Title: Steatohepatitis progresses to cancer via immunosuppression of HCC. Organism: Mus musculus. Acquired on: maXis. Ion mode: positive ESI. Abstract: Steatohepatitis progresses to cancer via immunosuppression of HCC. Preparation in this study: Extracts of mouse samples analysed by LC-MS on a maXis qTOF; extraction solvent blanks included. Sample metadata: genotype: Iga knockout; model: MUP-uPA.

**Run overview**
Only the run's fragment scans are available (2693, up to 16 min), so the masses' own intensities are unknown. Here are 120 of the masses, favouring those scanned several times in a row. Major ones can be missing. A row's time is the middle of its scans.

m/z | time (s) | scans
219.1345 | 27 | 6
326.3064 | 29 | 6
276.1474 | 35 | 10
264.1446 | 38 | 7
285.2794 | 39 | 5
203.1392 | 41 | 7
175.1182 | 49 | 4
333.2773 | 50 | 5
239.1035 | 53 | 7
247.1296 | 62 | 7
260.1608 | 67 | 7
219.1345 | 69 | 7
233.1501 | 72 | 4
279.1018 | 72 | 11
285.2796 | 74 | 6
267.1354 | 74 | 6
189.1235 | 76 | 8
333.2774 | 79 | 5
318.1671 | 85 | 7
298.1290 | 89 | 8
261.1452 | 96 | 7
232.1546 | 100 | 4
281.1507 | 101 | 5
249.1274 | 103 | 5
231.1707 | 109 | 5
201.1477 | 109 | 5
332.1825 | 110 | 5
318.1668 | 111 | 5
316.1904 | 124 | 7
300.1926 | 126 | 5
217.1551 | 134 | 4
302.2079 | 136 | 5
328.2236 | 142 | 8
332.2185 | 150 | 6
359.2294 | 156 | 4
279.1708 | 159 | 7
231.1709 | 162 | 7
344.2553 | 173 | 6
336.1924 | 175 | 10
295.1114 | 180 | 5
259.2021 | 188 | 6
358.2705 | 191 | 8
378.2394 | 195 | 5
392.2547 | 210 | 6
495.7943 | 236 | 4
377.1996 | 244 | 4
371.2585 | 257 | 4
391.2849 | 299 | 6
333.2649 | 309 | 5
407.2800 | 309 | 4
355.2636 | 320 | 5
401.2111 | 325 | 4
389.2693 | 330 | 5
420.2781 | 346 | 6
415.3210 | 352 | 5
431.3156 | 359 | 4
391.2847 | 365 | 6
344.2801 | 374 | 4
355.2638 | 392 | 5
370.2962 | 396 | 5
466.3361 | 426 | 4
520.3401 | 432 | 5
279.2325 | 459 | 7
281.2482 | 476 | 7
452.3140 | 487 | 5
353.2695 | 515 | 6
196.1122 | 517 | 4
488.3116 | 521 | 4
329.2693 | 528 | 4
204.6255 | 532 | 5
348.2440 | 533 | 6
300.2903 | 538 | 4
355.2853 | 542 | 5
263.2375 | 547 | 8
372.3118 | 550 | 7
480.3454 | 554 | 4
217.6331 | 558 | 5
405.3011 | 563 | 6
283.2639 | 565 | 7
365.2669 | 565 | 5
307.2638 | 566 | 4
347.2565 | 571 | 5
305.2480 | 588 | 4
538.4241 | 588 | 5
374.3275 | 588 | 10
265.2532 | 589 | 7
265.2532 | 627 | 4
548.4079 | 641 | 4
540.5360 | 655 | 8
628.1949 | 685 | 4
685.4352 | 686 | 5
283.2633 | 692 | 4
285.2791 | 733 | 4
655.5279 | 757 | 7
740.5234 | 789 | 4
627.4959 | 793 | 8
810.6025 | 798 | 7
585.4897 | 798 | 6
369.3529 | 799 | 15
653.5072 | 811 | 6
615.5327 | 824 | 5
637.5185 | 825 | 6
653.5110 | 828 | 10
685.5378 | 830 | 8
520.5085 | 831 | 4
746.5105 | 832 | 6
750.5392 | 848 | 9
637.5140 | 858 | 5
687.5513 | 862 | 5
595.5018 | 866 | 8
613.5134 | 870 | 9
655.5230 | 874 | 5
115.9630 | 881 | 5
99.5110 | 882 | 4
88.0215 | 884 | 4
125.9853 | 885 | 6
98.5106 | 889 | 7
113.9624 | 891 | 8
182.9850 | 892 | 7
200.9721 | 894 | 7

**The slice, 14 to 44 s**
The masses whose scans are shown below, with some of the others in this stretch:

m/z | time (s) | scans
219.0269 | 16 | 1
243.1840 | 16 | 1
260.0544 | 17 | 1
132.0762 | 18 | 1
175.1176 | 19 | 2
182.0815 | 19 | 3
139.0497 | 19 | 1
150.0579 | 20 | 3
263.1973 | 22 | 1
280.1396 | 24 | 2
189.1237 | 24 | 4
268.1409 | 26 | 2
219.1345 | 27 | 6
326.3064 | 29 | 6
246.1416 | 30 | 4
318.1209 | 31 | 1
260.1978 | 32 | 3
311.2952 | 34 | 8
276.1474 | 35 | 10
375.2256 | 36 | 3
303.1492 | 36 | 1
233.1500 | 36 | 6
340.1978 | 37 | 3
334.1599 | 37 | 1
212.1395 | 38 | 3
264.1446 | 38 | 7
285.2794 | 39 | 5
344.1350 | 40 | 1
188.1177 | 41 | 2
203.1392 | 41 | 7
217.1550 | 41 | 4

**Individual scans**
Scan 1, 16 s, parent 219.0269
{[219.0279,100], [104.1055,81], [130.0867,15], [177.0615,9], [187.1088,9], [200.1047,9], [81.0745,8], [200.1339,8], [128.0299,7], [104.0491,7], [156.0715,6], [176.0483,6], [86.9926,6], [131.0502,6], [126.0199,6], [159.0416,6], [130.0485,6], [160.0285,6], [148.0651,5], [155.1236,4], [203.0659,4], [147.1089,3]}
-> Unknown.

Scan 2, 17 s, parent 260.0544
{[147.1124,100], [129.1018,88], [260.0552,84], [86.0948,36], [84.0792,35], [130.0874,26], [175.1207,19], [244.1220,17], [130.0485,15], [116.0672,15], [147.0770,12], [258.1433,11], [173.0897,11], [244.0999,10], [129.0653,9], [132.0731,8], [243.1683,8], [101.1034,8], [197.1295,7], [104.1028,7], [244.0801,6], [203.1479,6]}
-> Tentative composition C6H15NO8P+. The call may need more than this one scan.

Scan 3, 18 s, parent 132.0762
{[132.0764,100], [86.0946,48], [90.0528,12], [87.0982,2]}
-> Tentative composition C4H10N3O2+. A better scan would help confirm this.

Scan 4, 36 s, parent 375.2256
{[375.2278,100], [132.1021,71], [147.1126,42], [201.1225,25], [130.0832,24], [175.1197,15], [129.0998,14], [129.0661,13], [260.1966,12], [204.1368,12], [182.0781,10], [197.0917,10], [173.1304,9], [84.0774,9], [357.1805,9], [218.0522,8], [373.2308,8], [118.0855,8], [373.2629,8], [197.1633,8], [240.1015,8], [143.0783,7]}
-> By mass alone: 147.1126 C6H15N2O2+, 132.1021 C6H14NO2+, 118.0855 C5H12NO2+.

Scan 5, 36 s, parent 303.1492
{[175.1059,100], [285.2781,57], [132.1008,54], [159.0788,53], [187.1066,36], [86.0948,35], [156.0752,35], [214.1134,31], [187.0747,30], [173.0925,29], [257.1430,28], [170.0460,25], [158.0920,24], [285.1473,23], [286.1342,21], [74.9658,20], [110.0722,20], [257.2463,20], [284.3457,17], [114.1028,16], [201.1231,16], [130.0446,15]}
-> Mass differences fit CH2O2 to 257.1430. By mass alone: 158.0920 C6H12N3O2+.

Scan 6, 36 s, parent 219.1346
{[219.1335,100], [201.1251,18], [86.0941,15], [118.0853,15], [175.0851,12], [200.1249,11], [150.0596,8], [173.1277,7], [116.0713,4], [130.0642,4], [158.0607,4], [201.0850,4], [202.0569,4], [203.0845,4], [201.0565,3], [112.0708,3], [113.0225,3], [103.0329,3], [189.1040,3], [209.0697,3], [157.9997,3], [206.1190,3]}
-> Tentative composition C9H19N2O4+.

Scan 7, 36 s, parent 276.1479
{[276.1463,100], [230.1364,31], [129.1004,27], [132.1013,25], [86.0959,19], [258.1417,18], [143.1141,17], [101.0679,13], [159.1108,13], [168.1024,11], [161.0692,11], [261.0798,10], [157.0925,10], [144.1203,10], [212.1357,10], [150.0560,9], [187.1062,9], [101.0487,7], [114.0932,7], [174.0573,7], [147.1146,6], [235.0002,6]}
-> By mass alone: 168.1024 C9H14NO2+, 86.0959 C5H12N+. Often a marker: 86.0959 (leucine or isoleucine immonium); isomers are possible.

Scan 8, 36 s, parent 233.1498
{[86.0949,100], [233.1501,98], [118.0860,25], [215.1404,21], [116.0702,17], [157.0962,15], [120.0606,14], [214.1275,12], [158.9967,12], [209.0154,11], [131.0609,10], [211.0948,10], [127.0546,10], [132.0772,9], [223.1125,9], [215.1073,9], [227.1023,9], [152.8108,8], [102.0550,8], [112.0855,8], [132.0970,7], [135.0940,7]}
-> C10H21N2O4+; most likely C10H20N2O4 as [M+H]+. No structure assigned.

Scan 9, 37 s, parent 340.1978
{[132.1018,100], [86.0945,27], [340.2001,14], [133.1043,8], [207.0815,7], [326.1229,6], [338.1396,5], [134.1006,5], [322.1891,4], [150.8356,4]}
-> By mass alone: 132.1018 C6H14NO2+. Candidate ion formulas, none certain: C14H30NO8+, score 0.21.

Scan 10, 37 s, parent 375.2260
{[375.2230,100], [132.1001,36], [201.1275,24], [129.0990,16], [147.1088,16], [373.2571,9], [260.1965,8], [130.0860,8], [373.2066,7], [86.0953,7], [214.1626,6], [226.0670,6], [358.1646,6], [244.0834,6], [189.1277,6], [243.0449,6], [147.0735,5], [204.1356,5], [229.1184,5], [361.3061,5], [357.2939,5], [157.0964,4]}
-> Tentative composition C16H31N4O6+. A better scan would help confirm this.

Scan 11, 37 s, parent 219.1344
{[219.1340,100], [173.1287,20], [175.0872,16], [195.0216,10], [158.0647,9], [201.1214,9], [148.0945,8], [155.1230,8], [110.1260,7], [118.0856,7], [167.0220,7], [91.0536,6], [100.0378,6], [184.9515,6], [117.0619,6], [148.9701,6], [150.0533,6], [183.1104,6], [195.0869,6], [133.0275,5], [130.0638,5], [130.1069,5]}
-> Tentative composition C9H19N2O4+.

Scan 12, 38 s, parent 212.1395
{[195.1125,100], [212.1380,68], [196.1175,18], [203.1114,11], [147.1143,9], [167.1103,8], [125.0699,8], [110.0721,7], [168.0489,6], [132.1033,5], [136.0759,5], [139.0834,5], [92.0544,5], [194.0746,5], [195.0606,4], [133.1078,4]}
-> Tentative composition C10H18N3O2+. (p = 0.77).
Peaks: 212.1380 precursor; 195.1125 C10H15N2O2+; 136.0759 C8H10NO+; 125.0699 C6H9N2O+

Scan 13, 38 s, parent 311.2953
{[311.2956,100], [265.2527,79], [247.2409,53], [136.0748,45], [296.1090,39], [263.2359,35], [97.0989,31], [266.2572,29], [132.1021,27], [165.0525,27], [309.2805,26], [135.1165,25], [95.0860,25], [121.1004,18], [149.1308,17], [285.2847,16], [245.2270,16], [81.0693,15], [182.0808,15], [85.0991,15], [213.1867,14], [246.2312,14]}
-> Ion formula C20H39O2+; adduct and structure open. A better scan would help confirm this.

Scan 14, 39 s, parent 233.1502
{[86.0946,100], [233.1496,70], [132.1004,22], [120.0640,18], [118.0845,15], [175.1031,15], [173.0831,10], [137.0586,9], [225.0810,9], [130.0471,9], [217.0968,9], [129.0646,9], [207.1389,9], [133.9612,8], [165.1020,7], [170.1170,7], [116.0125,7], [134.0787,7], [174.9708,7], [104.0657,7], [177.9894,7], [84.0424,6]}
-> Tentative composition C10H21N2O4+.

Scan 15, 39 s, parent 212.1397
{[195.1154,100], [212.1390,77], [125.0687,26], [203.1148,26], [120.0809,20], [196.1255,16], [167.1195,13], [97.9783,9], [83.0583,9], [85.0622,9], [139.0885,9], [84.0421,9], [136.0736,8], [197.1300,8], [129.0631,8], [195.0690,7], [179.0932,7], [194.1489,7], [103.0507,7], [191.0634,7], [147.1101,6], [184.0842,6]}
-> Ion formula C10H18N3O2+; adduct and structure open. A better scan would help confirm this.

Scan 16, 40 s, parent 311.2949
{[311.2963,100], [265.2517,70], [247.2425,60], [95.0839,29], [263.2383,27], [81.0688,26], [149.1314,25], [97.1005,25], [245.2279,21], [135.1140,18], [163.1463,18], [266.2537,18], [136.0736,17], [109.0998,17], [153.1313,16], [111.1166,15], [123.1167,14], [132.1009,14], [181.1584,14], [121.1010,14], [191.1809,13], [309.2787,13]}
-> Mass differences fit C2H6O to 265.2517. By mass alone: 123.1167 C9H15+, 111.1166 C8H15+, 97.1005 C7H13+.

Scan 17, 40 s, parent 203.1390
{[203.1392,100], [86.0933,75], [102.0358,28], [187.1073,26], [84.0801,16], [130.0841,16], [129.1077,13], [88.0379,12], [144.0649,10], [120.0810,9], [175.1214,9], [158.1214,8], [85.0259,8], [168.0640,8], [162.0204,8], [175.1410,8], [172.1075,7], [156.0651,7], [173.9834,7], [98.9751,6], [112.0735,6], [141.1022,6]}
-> Tentative composition C9H19N2O3+.

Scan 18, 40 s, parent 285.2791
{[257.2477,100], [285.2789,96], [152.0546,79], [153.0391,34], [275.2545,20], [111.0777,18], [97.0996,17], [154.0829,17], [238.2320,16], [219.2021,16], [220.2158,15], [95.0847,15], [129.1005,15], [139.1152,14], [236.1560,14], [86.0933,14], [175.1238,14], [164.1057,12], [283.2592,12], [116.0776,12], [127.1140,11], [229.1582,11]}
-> Mass differences fit C2H4 to 257.2477.

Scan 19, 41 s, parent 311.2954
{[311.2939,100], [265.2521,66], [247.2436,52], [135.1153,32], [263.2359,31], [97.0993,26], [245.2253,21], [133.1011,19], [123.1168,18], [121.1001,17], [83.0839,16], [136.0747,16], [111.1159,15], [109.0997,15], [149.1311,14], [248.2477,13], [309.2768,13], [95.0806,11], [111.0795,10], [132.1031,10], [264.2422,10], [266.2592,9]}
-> Mass differences fit C2H6O to 265.2521. By mass alone: 123.1168 C9H15+, 111.1159 C8H15+.

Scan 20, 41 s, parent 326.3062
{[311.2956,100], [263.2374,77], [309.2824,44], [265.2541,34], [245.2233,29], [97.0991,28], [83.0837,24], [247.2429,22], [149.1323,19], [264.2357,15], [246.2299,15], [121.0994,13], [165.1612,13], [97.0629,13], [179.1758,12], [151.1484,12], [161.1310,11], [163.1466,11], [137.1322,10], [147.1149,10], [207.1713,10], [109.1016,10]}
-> Ion formula C20H40NO2+; adduct and structure open. A better scan would help confirm this.

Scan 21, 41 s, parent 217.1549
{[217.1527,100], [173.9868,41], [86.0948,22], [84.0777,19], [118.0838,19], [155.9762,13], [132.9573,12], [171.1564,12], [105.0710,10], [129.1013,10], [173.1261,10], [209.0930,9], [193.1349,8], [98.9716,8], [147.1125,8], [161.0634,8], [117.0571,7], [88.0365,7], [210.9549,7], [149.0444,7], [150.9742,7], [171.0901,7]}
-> Tentative composition C10H21N2O3+. A better scan would help confirm this.

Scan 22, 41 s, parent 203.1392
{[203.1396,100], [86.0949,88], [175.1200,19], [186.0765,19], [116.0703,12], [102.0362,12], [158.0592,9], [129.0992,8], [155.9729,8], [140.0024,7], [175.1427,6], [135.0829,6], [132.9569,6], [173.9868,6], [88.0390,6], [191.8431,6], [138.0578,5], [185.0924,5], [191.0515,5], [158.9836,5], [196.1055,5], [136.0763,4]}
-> Ion formula C9H19N2O3+; adduct and structure open. A better scan would help confirm this.

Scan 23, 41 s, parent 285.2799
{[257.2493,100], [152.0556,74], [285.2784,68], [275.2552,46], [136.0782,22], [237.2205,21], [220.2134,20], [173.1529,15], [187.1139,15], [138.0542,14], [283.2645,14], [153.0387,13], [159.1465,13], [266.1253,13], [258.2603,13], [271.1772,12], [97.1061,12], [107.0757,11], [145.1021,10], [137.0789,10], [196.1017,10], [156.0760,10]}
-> Tentative composition C18H37O2+. A better scan would help confirm this. Much of the strong signal is not assigned to this ion.

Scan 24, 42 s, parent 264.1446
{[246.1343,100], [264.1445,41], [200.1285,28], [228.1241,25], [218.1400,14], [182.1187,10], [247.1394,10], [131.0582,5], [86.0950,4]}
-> Ion formula C11H22NO6+; adduct and structure open. A better scan would help confirm this. (p = 0.92).
Peaks: 264.1445 precursor; 246.1343 C11H20NO5+; 200.1285 C10H18NO3+

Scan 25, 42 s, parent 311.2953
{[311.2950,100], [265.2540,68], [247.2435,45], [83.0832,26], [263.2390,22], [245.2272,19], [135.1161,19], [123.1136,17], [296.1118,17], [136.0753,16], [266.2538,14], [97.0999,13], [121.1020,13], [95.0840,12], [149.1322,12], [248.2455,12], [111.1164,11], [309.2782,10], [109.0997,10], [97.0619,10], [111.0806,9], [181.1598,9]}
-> Ion formula C20H39O2+; adduct and structure open. May be an in-source fragment.

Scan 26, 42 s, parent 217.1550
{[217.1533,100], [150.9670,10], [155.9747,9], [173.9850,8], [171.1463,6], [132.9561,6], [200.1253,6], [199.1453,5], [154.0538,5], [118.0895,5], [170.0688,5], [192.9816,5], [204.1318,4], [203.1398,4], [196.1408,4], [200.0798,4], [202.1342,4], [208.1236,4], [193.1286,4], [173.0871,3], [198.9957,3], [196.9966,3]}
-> Tentative composition C10H21N2O3+. A better scan would help confirm this.

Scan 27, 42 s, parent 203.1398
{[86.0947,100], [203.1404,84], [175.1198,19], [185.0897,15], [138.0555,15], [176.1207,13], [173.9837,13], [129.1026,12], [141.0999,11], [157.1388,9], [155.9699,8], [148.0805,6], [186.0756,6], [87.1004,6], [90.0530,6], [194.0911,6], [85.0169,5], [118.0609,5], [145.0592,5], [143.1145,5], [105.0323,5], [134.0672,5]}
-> By mass alone: 129.1026 C6H13N2O+.

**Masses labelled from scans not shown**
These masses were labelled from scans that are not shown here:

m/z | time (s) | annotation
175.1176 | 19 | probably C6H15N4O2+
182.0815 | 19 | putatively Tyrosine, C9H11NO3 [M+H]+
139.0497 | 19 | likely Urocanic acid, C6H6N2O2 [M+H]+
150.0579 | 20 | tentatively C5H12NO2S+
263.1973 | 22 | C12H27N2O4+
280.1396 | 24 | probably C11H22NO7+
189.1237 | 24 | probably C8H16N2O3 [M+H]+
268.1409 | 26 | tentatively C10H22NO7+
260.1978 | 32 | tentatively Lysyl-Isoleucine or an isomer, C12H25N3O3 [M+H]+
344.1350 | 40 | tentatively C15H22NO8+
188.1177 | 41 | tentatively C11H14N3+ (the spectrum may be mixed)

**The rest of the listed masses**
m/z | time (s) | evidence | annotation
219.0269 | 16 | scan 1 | unknown
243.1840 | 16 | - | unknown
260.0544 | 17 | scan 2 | tentatively C6H15NO8P+
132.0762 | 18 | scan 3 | tentatively C4H10N3O2+
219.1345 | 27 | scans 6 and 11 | tentatively C9H19N2O4+
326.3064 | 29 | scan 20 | probably C20H40NO2+
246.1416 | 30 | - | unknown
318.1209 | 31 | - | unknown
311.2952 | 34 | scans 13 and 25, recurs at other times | probably C20H39O2+ (perhaps background, or a peak's tail)
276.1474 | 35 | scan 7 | unknown
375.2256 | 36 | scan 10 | tentatively C16H31N4O6+
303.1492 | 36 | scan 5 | unknown
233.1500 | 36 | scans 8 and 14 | probably C10H20N2O4 [M+H]+
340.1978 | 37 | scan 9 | unknown
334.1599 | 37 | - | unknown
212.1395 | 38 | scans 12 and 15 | tentatively C10H18N3O2+
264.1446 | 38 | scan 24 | probably C11H22NO6+
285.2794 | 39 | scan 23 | tentatively C18H37O2+ (the spectrum may be mixed)
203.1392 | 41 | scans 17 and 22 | tentatively C9H19N2O3+
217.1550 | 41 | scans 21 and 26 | tentatively C10H21N2O3+